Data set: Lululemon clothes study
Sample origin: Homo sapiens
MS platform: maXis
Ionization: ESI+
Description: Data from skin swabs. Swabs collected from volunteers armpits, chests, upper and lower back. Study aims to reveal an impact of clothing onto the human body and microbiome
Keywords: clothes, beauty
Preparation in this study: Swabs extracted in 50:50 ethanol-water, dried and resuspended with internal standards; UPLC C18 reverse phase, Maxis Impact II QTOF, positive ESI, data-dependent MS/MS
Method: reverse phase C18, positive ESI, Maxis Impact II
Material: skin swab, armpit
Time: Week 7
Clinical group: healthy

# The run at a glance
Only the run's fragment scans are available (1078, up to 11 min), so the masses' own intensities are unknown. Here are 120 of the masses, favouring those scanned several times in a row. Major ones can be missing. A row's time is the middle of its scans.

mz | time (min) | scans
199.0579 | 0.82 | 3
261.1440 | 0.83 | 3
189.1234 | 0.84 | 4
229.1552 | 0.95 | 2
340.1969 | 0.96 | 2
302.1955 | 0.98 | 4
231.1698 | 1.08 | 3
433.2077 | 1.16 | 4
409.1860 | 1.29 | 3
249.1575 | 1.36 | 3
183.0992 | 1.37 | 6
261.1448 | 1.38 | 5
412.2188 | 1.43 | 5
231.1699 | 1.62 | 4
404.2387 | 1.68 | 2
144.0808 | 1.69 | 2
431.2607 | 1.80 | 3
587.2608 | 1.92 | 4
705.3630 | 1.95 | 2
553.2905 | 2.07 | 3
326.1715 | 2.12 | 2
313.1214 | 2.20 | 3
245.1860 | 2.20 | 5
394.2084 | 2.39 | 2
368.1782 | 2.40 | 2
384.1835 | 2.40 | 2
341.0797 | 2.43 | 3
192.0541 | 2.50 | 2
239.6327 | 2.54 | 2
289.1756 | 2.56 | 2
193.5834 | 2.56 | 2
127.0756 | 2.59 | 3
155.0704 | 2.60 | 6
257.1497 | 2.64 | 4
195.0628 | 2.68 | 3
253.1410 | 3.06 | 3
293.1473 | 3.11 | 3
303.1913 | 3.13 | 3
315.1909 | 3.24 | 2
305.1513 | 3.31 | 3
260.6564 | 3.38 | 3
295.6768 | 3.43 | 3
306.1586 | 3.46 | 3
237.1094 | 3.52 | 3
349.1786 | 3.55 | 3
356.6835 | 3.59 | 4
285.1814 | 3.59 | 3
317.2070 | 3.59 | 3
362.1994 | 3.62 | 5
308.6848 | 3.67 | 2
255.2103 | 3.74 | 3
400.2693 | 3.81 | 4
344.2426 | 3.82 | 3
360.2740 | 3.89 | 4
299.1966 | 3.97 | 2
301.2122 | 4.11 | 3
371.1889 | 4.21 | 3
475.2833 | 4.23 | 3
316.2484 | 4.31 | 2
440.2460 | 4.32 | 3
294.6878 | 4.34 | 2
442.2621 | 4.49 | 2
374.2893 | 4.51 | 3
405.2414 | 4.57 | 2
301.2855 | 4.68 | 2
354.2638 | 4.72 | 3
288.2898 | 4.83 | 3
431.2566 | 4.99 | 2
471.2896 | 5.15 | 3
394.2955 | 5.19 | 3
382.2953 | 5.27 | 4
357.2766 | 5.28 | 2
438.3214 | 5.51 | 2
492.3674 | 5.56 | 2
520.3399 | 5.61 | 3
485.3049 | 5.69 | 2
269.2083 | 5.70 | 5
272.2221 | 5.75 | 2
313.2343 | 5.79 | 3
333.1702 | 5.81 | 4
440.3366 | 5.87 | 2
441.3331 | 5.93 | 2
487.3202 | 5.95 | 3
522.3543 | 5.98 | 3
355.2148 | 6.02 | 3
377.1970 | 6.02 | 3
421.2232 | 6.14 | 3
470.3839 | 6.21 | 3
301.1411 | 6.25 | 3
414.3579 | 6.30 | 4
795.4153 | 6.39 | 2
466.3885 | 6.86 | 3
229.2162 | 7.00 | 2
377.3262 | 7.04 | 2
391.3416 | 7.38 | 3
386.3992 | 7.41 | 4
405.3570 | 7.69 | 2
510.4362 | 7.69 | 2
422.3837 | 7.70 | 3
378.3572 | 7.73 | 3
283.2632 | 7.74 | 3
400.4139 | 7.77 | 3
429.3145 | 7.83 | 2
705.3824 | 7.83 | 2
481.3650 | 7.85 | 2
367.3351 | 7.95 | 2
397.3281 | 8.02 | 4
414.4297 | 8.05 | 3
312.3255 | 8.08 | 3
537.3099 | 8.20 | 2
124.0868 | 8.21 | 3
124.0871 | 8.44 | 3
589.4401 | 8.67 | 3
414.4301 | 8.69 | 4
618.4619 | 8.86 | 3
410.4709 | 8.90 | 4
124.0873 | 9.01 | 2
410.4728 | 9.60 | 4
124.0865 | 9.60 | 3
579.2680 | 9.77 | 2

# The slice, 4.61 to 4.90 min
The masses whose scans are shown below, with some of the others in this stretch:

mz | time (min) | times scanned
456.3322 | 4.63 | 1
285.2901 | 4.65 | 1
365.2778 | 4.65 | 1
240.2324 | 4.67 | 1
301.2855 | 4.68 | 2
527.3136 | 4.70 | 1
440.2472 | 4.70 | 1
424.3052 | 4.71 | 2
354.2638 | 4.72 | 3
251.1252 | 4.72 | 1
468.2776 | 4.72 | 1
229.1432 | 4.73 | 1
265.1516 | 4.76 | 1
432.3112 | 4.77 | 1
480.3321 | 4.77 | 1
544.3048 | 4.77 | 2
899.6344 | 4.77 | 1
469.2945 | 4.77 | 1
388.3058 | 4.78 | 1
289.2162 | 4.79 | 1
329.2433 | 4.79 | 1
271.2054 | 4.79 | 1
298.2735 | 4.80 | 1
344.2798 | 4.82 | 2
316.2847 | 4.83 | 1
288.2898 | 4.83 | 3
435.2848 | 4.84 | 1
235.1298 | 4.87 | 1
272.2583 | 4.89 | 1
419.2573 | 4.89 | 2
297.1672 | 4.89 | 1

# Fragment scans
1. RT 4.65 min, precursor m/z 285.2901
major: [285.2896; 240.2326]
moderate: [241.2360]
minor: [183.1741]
C17H37N2O+; most likely C17H36N2O as [M+H]+. No structure assigned. A better scan would help confirm this.
Peak assignments: m/z 183.1741 C12H23O+; m/z 240.2326 C15H30NO+; m/z 285.2896 precursor

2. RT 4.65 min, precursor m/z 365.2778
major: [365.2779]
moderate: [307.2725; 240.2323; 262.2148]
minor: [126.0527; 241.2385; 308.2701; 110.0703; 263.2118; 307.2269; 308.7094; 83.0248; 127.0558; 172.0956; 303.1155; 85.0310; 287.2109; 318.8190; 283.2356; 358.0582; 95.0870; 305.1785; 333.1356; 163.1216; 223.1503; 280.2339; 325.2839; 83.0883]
[M+Na]+ of C19H38N2O3; probably Lauramidopropyl betaine, CCCCCCCCCCCC(=O)NCCC[N+](C)(C)CC(=O)[O-] or a near isomer.
Peak assignments: m/z 83.0248 C3H3N2O+; m/z 95.0870 C7H11+; m/z 126.0527 C4H9NNaO2+; m/z 240.2323 C15H30NO+; m/z 307.2269 C17H32NaO3+; m/z 365.2779 precursor

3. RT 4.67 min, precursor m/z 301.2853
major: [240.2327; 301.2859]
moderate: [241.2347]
[M+H]+ of C17H36N2O2; probably lauramidopropyl dimethylamine oxide, CCCCCCCCCCCC(=O)NCCC[N+](C)(C)[O-] or a near isomer. Likely class: Fatty Acyls.
Peak assignments: m/z 240.2327 C15H30NO+; m/z 301.2859 precursor

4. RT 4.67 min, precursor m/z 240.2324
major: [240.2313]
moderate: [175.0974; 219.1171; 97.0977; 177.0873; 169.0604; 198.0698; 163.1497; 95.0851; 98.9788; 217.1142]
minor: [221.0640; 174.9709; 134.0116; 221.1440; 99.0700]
Best ion formula, uncertain: C15H30NO+. A better scan would help confirm this.

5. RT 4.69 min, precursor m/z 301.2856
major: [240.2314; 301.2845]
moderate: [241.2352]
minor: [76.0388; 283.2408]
[M+H]+ of C17H36N2O2; a weak lead is lauramidopropyl dimethylamine oxide, CCCCCCCCCCCC(=O)NCCC[N+](C)(C)[O-] or something close to it.
Peak assignments: m/z 76.0388 C2H6NO2+; m/z 240.2314 C15H30NO+; m/z 301.2845 precursor

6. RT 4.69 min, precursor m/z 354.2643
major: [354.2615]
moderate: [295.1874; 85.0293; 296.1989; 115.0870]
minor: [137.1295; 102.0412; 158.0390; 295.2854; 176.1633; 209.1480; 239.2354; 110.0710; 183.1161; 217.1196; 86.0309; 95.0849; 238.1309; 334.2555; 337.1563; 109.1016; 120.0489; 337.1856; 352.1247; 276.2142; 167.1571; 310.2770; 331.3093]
Best ion formula, uncertain: C20H36NO4+.
Peak assignments: m/z 85.0293 C4H5O2+; m/z 95.0849 C7H11+; m/z 109.1016 C8H13+; m/z 176.1633 C9H22NO2+; m/z 183.1161 C14H15+; m/z 239.2354 C16H31O+; m/z 276.2142 C14H30NO4+; m/z 295.1874 C17H27O4+; m/z 310.2770 C19H36NO2+; m/z 354.2615 precursor

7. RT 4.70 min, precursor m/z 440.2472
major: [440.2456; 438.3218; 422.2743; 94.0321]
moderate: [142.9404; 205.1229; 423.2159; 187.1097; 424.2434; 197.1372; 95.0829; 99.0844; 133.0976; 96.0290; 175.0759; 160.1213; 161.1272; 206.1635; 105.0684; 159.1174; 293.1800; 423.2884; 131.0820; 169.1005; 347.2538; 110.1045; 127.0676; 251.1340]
Fragments with one fitting formula: 159.1174 C12H15+.

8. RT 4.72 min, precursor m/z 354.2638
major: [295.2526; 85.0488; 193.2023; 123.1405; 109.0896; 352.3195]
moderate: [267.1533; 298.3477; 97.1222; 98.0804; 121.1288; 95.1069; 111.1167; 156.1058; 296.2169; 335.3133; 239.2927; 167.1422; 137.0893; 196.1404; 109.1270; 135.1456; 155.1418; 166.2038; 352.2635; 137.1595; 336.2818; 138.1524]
Best ion formula, uncertain: C20H36NO4+.

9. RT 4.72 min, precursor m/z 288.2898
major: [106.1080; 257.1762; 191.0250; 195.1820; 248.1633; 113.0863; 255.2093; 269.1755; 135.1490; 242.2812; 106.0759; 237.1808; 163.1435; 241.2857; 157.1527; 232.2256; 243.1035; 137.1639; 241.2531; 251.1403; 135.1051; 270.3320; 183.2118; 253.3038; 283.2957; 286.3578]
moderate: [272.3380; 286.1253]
Best ion formula, uncertain: C17H38NO2+.

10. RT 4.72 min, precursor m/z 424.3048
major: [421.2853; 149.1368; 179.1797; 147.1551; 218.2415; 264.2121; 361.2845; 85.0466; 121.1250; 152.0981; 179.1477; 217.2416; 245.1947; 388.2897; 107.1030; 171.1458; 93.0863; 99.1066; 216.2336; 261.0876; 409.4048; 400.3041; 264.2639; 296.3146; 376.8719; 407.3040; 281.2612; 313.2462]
Best ion formula, uncertain: C24H42NO5+. Much of the strong signal is not assigned to this ion.

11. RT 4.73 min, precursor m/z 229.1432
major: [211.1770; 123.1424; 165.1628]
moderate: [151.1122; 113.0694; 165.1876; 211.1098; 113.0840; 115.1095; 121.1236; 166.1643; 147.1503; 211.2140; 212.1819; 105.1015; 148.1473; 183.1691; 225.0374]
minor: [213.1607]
Best ion formula, uncertain: C12H21O4+. This ion alone may not settle the call. Much of the strong signal is not assigned to this ion.

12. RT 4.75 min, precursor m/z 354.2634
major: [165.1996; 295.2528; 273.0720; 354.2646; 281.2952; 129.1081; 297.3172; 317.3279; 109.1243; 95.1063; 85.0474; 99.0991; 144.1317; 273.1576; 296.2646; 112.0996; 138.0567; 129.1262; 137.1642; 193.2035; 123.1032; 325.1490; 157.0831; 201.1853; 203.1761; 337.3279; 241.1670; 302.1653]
Best ion formula, uncertain: C20H36NO4+. A better scan would help confirm this.

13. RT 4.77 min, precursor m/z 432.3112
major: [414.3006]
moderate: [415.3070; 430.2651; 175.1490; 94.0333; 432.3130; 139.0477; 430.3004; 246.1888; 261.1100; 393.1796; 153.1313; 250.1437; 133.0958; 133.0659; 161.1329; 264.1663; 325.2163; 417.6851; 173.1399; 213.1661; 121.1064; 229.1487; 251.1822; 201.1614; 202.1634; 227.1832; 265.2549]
Best ion formula, uncertain: C26H42NO4+.

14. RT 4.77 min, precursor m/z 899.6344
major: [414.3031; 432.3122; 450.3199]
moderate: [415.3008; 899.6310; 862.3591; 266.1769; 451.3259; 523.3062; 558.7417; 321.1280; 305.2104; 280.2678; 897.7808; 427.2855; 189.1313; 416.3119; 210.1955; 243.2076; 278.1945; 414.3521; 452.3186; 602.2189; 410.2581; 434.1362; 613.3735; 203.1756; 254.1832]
Best ion formula, uncertain: C52H87N2O10+.
Peak assignments: m/z 203.1756 C10H23N2O2+; m/z 243.2076 C13H27N2O2+; m/z 266.1769 C15H24NO3+; m/z 278.1945 C13H28NO5+; m/z 414.3031 C26H40NO3+; m/z 432.3122 C26H42NO4+; m/z 899.6310 precursor

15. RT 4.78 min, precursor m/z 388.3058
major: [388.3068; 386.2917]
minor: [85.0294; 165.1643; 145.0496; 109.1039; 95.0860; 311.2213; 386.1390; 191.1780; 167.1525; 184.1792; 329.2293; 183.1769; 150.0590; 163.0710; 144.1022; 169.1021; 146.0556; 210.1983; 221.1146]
Candidate ion formulas, none certain: C21H42NO5+ 0.57. Assuming C21H42NO5+: assigned ions: 329.2293 C18H33O5+, 311.2213 C18H31O4+, 191.1780 C14H23+, 169.1021 C13H13+, 165.1643 C12H21+, 145.0496 C6H9O4+, 144.1022 C7H14NO2+, 95.0860 C7H11+, 85.0294 C4H5O2+.

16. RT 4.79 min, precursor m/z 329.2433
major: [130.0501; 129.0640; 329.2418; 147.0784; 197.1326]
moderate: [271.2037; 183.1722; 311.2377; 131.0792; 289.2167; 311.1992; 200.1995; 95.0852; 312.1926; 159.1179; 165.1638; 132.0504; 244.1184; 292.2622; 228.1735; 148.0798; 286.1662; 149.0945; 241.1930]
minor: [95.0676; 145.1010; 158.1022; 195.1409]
[M+H]+ of C17H32N2O4; probably 5-amino-2-(dodecanoylamino)-5-oxopentanoic acid, CCCCCCCCCCCC(=O)NC(CCC(N)=O)C(=O)O or a near isomer. Likely class: Carboxylic acids and derivatives.
Possible structures for C17H32N2O4 [M+H]+ (probability): 0.31 5-amino-2-(dodecanoylamino)-5-oxopentanoic acid, CCCCCCCCCCCC(=O)NC(CCC(N)=O)C(=O)O; 0.69 other
Peak assignments: m/z 95.0852 C7H11+; m/z 130.0501 C5H8NO3+; m/z 145.1010 C11H13+; m/z 147.0784 C5H11N2O3+; m/z 149.0945 C10H13O+; m/z 159.1179 C12H15+; m/z 165.1638 C12H21+; m/z 197.1326 C15H17+; m/z 200.1995 C12H26NO+; m/z 228.1735 C16H22N+; m/z 241.1930 C13H25N2O2+; m/z 271.2037 C14H27N2O3+; m/z 329.2418 precursor

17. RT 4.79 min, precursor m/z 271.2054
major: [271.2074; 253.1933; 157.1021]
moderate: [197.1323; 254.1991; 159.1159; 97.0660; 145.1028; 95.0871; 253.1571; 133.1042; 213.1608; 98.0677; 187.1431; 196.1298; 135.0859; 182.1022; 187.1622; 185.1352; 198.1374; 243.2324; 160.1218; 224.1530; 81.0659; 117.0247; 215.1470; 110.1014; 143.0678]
The ion is C19H27O+.

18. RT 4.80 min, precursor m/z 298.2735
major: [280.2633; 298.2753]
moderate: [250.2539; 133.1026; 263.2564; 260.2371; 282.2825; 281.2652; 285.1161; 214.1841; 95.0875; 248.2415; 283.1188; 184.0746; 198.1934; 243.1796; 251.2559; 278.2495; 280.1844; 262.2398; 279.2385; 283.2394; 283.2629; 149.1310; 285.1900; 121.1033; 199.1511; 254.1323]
The ion is C18H36NO2+.

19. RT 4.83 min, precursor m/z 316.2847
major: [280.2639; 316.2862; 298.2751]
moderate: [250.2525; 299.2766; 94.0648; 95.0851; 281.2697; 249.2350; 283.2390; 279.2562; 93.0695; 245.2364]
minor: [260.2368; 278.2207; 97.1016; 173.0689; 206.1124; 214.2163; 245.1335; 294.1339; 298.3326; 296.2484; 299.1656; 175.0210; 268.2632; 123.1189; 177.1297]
Best ion formula, uncertain: C18H38NO3+.
Peak assignments: m/z 93.0695 C7H9+; m/z 94.0648 C6H8N+; m/z 95.0851 C7H11+; m/z 97.1016 C7H13+; m/z 214.2163 C13H28NO+; m/z 250.2525 C17H32N+; m/z 268.2632 C17H34NO+; m/z 280.2639 C18H34NO+; m/z 298.2751 C18H36NO2+; m/z 316.2862 precursor

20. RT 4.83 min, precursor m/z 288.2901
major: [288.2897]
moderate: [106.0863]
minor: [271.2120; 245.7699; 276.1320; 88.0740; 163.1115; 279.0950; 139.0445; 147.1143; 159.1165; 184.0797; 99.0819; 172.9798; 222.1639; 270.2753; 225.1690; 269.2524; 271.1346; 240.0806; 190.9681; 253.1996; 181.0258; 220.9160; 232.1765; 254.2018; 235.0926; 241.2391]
Best ion formula, uncertain: C17H38NO2+.

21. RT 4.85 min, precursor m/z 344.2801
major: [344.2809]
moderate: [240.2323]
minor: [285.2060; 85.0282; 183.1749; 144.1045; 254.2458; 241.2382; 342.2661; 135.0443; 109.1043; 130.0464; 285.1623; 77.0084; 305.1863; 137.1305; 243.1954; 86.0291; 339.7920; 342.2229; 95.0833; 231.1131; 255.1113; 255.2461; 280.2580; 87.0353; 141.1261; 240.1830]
The ion is C19H38NO4+. Likely class: Fatty Acyls.
Peak assignments: m/z 85.0282 C4H5O2+; m/z 135.0443 C8H7O2+; m/z 141.1261 C9H17O+; m/z 183.1749 C12H23O+; m/z 240.2323 C15H30NO+; m/z 243.1954 C14H27O3+; m/z 254.2458 C16H32NO+; m/z 285.2060 C16H29O4+; m/z 344.2809 precursor

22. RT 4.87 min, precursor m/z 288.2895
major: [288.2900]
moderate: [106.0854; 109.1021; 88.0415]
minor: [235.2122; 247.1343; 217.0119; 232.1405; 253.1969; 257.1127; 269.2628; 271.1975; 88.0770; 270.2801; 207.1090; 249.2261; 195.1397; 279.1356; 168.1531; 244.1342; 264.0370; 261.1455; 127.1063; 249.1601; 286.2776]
The ion is C17H38NO2+.

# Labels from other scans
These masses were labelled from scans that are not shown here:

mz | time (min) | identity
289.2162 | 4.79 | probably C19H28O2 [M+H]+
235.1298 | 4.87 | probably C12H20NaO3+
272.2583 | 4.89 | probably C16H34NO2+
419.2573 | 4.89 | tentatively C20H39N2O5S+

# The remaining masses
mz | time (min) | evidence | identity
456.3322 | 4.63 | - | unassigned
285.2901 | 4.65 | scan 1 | probably C17H36N2O [M+H]+
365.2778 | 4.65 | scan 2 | likely Lauramidopropyl betaine or an isomer, C19H38N2O3 [M+Na]+, usually a lab contaminant
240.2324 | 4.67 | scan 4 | tentatively C15H30NO+
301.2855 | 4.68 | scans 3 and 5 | likely lauramidopropyl dimethylamine oxide or an isomer, C17H36N2O2 [M+H]+, usually a lab contaminant
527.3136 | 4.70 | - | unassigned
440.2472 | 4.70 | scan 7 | unassigned
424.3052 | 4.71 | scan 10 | tentatively C24H42NO5+ (the spectrum may be mixed)
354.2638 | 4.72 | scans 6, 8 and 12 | tentatively C20H36NO4+
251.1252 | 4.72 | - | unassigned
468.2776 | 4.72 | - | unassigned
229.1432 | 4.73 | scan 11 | tentatively C12H21O4+ (the spectrum may be mixed)
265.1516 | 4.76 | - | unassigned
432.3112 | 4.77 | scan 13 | tentatively C26H42NO4+
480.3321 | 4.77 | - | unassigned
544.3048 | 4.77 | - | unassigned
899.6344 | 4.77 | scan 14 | tentatively C52H87N2O10+
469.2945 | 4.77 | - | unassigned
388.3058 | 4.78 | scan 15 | unassigned
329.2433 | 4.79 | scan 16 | likely 5-amino-2-(dodecanoylamino)-5-oxopentanoic acid or an isomer, C17H32N2O4 [M+H]+
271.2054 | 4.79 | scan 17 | probably C19H27O+
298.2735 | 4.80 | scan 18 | probably C18H36NO2+
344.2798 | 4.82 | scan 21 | C19H38NO4+
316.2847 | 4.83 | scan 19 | tentatively C18H38NO3+
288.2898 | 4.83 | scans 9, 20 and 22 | tentatively C17H38NO2+
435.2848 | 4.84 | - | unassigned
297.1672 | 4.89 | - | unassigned